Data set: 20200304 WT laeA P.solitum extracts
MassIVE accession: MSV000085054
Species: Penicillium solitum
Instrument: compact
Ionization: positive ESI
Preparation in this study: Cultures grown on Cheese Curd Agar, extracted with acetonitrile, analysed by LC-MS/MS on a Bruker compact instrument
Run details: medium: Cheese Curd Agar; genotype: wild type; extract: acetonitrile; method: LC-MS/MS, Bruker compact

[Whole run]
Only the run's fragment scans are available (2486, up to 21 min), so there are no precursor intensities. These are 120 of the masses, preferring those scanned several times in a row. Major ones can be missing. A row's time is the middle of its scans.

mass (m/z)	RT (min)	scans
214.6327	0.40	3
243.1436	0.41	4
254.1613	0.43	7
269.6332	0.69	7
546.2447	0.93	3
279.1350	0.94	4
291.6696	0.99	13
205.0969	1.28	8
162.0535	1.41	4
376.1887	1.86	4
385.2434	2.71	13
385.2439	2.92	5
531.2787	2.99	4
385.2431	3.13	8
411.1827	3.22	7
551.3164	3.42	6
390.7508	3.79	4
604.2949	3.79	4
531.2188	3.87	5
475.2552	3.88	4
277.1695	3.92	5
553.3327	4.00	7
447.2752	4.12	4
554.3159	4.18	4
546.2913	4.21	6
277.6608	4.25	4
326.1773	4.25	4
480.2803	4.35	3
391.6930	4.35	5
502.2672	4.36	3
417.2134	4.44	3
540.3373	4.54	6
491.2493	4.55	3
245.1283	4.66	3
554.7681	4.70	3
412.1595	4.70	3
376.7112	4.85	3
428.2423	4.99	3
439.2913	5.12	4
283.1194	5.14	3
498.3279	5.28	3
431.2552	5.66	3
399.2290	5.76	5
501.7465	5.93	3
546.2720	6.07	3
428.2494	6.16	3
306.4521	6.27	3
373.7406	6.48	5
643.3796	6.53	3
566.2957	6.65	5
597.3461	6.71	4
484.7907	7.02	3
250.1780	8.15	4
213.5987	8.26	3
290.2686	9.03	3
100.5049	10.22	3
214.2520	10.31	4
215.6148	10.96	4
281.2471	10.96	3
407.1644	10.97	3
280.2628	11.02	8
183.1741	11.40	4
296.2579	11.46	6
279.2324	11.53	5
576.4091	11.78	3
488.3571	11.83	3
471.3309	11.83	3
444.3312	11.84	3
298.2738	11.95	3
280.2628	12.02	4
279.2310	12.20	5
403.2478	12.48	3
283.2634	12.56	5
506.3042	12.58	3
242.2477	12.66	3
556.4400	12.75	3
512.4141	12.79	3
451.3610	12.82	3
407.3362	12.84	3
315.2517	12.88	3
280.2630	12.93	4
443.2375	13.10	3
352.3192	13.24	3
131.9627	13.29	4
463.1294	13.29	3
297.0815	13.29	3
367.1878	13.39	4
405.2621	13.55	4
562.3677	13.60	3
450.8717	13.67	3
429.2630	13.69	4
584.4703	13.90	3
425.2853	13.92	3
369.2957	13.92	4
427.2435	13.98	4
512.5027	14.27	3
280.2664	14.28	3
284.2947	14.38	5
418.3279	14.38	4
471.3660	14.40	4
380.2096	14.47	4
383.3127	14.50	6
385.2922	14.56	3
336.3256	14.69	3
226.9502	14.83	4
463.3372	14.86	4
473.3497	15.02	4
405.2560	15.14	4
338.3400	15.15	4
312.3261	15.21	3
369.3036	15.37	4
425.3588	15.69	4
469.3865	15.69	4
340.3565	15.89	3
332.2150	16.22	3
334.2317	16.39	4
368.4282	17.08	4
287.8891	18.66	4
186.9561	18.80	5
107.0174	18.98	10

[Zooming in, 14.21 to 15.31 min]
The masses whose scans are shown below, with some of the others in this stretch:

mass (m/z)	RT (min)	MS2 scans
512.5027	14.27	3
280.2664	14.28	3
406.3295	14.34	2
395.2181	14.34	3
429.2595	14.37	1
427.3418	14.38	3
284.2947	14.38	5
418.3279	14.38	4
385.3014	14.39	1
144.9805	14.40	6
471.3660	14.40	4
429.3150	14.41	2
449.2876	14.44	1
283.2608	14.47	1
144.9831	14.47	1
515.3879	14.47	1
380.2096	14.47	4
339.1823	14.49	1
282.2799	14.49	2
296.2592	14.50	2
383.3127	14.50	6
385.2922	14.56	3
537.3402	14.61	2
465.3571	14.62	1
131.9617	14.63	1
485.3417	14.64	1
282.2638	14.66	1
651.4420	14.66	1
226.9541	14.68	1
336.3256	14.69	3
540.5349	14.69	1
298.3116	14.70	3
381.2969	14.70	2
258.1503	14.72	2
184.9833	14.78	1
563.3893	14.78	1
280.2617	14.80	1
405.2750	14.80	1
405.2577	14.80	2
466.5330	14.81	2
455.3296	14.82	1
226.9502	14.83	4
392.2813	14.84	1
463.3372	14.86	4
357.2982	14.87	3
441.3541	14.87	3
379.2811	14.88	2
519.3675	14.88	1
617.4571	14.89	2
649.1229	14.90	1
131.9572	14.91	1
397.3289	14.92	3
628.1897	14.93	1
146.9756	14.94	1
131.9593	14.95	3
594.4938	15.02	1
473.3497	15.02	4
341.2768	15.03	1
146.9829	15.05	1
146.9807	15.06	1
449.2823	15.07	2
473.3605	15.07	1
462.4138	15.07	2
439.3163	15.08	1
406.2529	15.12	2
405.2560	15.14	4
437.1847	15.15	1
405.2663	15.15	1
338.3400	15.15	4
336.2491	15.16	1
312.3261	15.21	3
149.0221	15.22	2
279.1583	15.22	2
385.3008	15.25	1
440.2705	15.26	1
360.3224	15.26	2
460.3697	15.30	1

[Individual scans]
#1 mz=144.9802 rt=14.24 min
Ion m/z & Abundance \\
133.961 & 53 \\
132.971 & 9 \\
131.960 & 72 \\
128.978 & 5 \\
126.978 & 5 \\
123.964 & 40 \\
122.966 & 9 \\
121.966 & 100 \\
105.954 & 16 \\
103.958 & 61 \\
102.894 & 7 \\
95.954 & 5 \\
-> Likely inorganic or metal-containing ion. Confidence 0.80.

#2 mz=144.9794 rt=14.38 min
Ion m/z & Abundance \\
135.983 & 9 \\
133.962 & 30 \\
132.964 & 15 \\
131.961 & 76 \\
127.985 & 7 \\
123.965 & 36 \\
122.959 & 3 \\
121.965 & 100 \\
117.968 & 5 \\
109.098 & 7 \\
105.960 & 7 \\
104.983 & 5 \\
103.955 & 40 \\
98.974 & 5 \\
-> Likely inorganic or metal-containing ion. Confidence 0.80.

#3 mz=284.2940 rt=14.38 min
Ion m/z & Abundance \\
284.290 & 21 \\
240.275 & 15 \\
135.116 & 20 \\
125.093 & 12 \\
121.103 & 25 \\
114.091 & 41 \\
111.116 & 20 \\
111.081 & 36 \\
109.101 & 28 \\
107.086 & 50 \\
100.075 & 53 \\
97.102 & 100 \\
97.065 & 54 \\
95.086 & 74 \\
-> Likely formula C18H37NO ([M+H]+, ion C18H38NO+). Confidence 0.93.
Peaks:
- 95.086: C7H11+
- 97.065: C6H9O+
- 97.102: C7H13+ loss of C11H25NO
- 100.075: C5H10NO+ loss of C13H28
- 107.086: C8H11+
- 109.101: C8H13+
- 111.081: C7H11O+
- 111.116: C8H15+ loss of C10H23NO
- 114.091: C6H12NO+ loss of C12H26
- 121.103: C9H13+
- 135.116: C10H15+

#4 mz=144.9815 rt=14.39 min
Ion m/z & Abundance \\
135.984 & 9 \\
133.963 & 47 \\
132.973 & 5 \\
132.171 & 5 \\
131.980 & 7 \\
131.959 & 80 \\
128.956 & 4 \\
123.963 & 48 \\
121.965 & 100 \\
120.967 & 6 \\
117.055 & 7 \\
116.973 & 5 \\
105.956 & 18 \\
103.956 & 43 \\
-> Likely inorganic or metal-containing ion. Confidence 0.80.

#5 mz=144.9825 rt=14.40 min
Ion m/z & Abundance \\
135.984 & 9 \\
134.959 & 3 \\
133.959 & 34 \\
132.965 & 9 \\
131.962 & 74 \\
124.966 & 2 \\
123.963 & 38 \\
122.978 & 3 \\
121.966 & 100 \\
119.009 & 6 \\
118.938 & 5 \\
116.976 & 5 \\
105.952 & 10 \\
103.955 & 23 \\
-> Likely inorganic or metal-containing ion. A better scan would help confirm this. Confidence 0.78.

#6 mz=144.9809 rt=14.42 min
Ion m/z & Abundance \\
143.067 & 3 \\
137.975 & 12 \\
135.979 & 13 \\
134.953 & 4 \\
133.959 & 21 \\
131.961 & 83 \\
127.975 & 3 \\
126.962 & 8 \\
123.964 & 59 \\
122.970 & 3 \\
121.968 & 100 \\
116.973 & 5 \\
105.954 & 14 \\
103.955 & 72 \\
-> Likely inorganic or metal-containing ion. Confidence 0.80.

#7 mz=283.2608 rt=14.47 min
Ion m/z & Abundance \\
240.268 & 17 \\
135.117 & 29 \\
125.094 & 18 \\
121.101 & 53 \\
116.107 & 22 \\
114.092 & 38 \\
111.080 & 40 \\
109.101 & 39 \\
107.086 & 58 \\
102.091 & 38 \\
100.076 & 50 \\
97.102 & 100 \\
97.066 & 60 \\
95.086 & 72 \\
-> Composition C18H35O2+; not identified further. Confidence 0.98.
Peaks:
- 95.086: C7H11+ loss of C11H24O2
- 97.066: C6H9O+ loss of C12H26O
- 97.102: C7H13+ loss of C11H22O2
- 107.086: C8H11+
- 109.101: C8H13+ loss of C10H22O2
- 111.080: C7H11O+ loss of C11H24O
- 121.101: C9H13+
- 135.117: C10H15+

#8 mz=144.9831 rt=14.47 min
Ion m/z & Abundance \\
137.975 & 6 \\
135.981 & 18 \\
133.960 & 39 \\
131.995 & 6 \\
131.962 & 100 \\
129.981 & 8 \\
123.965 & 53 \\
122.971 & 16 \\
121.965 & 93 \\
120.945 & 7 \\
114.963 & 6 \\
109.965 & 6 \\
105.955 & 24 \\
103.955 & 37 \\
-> Likely inorganic or metal-containing ion. Confidence 0.80.

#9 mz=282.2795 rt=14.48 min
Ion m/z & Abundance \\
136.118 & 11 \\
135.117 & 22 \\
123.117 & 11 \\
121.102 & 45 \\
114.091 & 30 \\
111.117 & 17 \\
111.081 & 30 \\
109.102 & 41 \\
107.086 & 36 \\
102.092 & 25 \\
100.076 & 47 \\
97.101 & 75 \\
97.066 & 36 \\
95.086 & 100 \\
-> Composition C18H36NO+; not identified further. Confidence 1.00.
Peaks:
- 95.086: C7H11+ loss of C11H25NO
- 97.066: C6H9O+ loss of C12H27N
- 97.101: C7H13+ loss of C11H23NO
- 100.076: C5H10NO+ loss of C13H26
- 102.092: C5H12NO+ loss of C13H24
- 107.086: C8H11+
- 109.102: C8H13+ loss of C10H23NO
- 111.081: C7H11O+ loss of C11H25N
- 111.117: C8H15+ loss of C10H21NO
- 114.091: C6H12NO+ loss of C12H24
- 121.102: C9H13+
- 123.117: C9H15+ loss of C9H21NO
- 135.117: C10H15+

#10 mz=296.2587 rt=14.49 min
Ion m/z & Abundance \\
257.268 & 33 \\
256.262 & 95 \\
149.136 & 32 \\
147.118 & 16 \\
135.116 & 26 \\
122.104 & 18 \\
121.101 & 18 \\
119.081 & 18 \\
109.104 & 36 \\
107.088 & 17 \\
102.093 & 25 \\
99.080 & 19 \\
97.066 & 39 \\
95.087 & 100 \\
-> Best ion formula, uncertain: C18H34NO2+. Confidence 0.78.
Peaks:
- 95.087: C7H11+
- 97.066: C6H9O+ loss of C12H25NO
- 99.080: C6H11O+ loss of C12H23NO
- 102.093: C5H12NO+ loss of C13H22O
- 121.101: C9H13+ loss of C9H21NO2
- 135.116: C10H15+ loss of C8H19NO2
- 147.118: C11H15+

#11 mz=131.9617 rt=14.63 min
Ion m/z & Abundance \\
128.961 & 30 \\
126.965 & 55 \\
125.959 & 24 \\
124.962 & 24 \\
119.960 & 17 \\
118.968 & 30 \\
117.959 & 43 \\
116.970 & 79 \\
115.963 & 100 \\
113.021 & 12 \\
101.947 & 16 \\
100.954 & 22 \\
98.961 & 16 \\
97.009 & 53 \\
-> Likely inorganic or metal-containing ion. Confidence 0.80.

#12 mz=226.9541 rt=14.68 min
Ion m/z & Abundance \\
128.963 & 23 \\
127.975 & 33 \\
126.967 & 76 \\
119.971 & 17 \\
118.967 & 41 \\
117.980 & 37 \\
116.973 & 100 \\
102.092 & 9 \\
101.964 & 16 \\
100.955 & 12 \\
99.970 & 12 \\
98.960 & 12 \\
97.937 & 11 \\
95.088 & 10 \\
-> Likely salt cluster ion. Confidence 0.80.

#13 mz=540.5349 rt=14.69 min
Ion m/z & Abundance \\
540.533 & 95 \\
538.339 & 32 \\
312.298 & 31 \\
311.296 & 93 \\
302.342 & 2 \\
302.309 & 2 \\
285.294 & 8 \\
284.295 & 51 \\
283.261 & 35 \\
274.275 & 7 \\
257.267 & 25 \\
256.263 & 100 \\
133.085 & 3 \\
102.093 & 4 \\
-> Composition C34H70NO3+; not identified further. Confidence 0.99.
Peaks:
- 256.263: C16H34NO+
- 274.275: C16H36NO2+
- 283.261: C18H35O2+
- 284.295: C18H38NO+
- 311.296: C20H39O2+
- 540.533: precursor

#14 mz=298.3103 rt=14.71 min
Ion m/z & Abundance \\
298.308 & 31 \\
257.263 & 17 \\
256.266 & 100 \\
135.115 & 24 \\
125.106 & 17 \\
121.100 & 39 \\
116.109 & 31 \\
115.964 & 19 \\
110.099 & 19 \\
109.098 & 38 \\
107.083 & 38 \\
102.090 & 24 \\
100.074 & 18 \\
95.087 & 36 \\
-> Best ion formula, uncertain: C19H40NO+. Some main peaks are unassigned, so the spectrum may be mixed.

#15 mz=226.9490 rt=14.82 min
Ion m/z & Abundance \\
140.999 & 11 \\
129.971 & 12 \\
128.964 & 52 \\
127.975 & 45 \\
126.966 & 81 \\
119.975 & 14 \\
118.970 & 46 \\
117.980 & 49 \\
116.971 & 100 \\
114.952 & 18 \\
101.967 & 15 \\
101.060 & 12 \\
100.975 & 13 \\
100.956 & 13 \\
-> Likely salt cluster ion. Confidence 0.80.

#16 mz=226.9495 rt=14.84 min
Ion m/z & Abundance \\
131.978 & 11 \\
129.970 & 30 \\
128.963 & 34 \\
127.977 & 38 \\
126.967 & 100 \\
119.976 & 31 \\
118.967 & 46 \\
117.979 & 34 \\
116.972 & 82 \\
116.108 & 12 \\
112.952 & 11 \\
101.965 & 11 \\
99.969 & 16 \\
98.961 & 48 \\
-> Likely salt cluster ion. Confidence 0.80.

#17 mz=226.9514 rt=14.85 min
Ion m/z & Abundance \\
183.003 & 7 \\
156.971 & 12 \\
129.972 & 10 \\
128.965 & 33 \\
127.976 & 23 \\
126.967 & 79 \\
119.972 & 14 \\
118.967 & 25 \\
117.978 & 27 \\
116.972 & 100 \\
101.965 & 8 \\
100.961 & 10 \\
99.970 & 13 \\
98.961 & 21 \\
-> Likely salt cluster ion. Confidence 0.80.

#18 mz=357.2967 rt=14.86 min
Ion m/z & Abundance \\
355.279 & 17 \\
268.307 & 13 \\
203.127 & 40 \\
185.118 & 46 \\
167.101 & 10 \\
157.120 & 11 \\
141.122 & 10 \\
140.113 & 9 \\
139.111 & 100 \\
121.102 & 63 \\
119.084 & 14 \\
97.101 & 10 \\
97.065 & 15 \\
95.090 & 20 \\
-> Best ion formula, uncertain: C21H41O4+. A better scan would help confirm this. Confidence 0.76.
Peaks:
- 97.065: C6H9O+
- 97.101: C7H13+
- 119.084: C9H11+
- 121.102: C9H13+
- 139.111: C9H15O+
- 185.118: C10H17O3+ loss of C11H24O
- 203.127: C10H19O4+ loss of C11H22

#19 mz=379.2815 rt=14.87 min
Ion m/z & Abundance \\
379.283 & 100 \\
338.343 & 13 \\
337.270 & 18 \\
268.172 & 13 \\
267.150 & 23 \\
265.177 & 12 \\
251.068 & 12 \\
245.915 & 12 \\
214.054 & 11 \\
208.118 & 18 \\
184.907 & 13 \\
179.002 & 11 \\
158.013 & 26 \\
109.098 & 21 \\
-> Composition C21H40NaO4+; not identified further. Another ion of the same compound would help confirm this. Some main peaks are unassigned, so the spectrum may be mixed.

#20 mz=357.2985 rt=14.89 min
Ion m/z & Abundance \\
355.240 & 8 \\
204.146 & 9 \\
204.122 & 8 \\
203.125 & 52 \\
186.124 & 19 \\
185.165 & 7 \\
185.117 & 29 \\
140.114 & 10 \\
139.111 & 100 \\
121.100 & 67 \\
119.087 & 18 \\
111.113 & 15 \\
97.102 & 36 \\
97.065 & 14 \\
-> Best ion formula, uncertain: C21H41O4+. Confidence 0.78. Class: Fatty Acyls.
Peaks:
- 97.065: C6H9O+
- 97.102: C7H13+
- 119.087: C9H11+
- 121.100: C9H13+
- 139.111: C9H15O+
- 185.117: C10H17O3+ loss of C11H24O

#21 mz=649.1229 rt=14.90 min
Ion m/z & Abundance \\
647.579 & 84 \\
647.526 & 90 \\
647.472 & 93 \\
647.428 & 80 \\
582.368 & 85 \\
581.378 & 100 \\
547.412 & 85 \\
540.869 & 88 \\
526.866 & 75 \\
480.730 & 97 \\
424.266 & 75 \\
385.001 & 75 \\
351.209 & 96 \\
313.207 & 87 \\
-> Best ion formula, uncertain: C27H30KO16+. Another ion of the same compound would help confirm this.

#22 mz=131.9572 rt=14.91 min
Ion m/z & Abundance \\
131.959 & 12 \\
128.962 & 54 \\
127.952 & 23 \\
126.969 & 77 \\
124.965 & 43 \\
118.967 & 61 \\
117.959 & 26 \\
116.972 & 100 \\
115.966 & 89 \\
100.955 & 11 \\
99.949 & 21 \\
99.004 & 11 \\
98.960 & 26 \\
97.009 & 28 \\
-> Likely inorganic or metal-containing ion. Confidence 0.80.

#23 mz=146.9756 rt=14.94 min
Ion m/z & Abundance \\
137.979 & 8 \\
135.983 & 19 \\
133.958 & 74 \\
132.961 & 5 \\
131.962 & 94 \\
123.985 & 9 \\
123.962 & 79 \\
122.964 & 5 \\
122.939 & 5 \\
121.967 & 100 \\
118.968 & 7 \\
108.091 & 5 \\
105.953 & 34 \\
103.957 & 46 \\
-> Likely inorganic or metal-containing ion. Confidence 0.80.

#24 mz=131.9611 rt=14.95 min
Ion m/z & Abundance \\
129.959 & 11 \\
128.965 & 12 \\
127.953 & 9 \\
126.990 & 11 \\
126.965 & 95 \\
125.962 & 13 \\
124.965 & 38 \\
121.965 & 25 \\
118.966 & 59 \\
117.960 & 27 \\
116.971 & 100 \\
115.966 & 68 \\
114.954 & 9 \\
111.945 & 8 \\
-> Likely inorganic or metal-containing ion. Confidence 0.80.

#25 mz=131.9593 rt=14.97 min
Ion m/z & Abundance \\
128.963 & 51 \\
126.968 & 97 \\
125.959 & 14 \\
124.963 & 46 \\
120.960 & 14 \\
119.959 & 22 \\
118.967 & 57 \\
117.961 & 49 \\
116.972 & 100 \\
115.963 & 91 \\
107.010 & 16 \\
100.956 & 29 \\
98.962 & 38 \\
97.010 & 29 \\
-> Likely inorganic or metal-containing ion. Confidence 0.80.

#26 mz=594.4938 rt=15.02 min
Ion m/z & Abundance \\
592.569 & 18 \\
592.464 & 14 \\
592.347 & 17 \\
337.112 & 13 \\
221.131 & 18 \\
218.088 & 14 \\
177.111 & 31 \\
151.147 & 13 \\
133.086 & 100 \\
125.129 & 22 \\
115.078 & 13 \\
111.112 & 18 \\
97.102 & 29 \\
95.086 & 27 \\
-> Likely formula C32H64O8 ([M+NH4]+, ion C32H68NO8+). A better scan would help confirm this. Confidence 0.85.
Chance of each structure for C32H64O8 [M+NH4]+:
- CCCCCCCCC=CCCCCCCCCOCCOCCOCCOCCOCCOCCOCCO: 0.46
- other: 0.54
Peaks:
- 95.086: C7H11+
- 97.102: C7H13+
- 151.147: C11H19+
- 221.131: C17H17+

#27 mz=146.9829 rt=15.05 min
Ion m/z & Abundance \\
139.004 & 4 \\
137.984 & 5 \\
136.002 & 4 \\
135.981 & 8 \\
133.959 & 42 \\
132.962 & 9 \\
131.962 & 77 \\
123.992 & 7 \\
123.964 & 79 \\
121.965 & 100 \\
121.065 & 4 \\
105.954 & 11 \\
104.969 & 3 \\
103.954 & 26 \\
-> Likely inorganic or metal-containing ion. Confidence 0.80.

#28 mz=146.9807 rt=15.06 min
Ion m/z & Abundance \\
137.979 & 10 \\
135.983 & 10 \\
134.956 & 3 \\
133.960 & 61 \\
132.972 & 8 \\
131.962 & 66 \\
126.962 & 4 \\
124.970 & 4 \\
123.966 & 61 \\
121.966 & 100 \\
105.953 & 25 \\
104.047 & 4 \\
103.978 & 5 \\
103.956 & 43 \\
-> Likely inorganic or metal-containing ion. Confidence 0.80.

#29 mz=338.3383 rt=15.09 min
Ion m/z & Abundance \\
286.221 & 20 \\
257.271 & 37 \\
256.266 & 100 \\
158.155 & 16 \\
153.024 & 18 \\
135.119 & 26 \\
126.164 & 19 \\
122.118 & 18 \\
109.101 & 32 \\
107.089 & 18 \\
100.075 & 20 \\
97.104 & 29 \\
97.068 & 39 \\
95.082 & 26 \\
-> Best ion formula, uncertain: C22H44NO+. A better scan would help confirm this. Some main peaks are unassigned, so the spectrum may be mixed.

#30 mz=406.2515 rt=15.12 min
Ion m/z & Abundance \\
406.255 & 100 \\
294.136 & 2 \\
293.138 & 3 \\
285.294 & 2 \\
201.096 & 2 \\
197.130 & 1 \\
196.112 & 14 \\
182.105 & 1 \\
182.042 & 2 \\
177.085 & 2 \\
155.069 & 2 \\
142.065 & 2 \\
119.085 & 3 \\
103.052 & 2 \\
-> Tentatively diAMS, CC(C)(c1ccccc1)c1ccc(Nc2ccc(C(C)(C)c3ccccc3)cc2)cc1 (C30H31N, [M+H]+). Confidence 0.54.
Peaks:
- 119.085: C9H11+
- 142.065: C10H8N+
- 196.112: C14H14N+
- 197.130: C15H17+
- 406.255: precursor

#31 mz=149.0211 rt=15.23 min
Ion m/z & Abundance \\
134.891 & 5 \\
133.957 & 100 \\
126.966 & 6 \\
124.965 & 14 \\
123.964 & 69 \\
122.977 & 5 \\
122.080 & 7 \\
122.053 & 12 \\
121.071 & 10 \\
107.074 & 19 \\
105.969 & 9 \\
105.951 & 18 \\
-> Likely inorganic or metal-containing ion. Confidence 0.80.

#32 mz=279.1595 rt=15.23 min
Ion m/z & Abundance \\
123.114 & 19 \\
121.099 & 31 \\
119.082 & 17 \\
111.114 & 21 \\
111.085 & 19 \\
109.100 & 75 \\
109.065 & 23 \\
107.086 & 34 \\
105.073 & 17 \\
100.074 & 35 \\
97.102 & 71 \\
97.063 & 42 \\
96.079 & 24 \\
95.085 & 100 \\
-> Best ion formula, uncertain: C16H23O4+. Confidence 0.67.
Peaks:
- 95.085: C7H11+ loss of C9H12O4
- 97.063: C6H9O+ loss of C10H14O3
- 97.102: C7H13+ loss of C9H10O4
- 107.086: C8H11+ loss of C8H12O4
- 109.065: C7H9O+ loss of C9H14O3
- 109.100: C8H13+ loss of C8H10O4

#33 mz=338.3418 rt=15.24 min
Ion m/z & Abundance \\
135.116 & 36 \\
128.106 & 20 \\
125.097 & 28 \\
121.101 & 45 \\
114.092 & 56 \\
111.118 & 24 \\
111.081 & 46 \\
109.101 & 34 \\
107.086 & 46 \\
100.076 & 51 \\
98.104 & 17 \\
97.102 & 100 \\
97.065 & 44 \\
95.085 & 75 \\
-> Tentatively the lipid FA 22:1 amide (C22H43NO, [M+H]+). Confidence 0.51.
Peaks:
- 95.085: C7H11+
- 97.065: C6H9O+
- 97.102: C7H13+
- 100.076: C5H10NO+
- 107.086: C8H11+
- 109.101: C8H13+
- 111.081: C7H11O+
- 111.118: C8H15+
- 114.092: C6H12NO+
- 121.101: C9H13+
- 125.097: C8H13O+
- 128.106: C7H14NO+
- 135.116: C10H15+

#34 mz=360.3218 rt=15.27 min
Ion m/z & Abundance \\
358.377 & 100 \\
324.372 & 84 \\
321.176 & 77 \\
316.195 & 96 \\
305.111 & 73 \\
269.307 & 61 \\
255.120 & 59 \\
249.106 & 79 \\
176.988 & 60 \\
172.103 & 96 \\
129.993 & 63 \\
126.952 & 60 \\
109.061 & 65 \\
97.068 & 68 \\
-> Composition C22H43NNaO+; not identified further. Another ion of the same compound would help confirm this. Some main peaks are unassigned, so the spectrum may be mixed.

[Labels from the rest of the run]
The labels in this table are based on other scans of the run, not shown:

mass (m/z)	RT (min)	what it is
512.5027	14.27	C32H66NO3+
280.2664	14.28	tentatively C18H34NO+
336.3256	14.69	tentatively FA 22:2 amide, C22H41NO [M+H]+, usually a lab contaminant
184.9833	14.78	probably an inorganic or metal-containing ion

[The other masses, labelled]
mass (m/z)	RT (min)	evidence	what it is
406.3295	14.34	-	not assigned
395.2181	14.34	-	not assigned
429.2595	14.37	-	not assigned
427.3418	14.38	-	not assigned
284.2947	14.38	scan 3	probably C18H37NO [M+H]+
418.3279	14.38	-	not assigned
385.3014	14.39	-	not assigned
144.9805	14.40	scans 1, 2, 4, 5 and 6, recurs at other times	probably an inorganic or metal-containing ion (perhaps background, or a peak's tail)
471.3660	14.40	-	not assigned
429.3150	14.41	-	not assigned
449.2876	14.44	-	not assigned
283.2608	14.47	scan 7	C18H35O2+
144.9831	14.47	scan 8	probably an inorganic or metal-containing ion
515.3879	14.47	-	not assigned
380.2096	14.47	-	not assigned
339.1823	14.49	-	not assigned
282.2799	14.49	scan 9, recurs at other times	C18H36NO+ (perhaps background, or a peak's tail)
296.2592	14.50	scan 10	tentatively C18H34NO2+
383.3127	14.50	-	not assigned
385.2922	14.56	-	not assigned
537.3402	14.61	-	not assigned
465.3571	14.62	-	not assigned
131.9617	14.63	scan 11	probably an inorganic or metal-containing ion
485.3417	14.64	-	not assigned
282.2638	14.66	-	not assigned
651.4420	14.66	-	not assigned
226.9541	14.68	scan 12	probably a salt cluster ion
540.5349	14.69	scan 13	C34H70NO3+
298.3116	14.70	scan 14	tentatively C19H40NO+ (the spectrum may be mixed)
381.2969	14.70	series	likely a PEG-type polymer or detergent, one of a series 44.026 Da apart in neutral mass
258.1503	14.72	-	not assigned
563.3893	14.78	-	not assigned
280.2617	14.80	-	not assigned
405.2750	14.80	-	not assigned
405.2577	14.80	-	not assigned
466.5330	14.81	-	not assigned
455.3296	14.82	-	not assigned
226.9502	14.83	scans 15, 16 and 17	probably a salt cluster ion
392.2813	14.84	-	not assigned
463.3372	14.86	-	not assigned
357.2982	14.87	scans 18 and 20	tentatively C21H41O4+
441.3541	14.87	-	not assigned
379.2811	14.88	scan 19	probably C21H40NaO4+ (the spectrum may be mixed)
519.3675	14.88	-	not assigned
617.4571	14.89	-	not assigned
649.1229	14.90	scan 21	tentatively C27H30KO16+
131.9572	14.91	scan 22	probably an inorganic or metal-containing ion
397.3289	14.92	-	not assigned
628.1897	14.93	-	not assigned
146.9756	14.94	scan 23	probably an inorganic or metal-containing ion
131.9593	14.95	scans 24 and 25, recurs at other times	probably an inorganic or metal-containing ion (perhaps background, or a peak's tail)
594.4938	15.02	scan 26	probably C32H64O8 [M+NH4]+
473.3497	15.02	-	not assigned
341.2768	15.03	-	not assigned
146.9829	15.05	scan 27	probably an inorganic or metal-containing ion
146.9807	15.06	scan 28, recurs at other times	probably an inorganic or metal-containing ion (perhaps background, or a peak's tail)
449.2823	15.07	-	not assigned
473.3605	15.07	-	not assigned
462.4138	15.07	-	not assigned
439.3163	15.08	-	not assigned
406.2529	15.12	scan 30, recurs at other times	tentatively diAMS, C30H31N [M+H]+, usually a lab contaminant (perhaps background, or a peak's tail)
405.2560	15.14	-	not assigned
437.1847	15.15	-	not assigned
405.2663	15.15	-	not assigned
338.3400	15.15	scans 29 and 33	tentatively FA 22:1 amide, C22H43NO [M+H]+, usually a lab contaminant
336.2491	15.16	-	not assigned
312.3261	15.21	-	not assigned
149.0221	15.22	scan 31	probably an inorganic or metal-containing ion
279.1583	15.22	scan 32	tentatively C16H23O4+
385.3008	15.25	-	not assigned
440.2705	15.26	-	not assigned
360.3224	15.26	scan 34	probably C22H43NNaO+ (the spectrum may be mixed)
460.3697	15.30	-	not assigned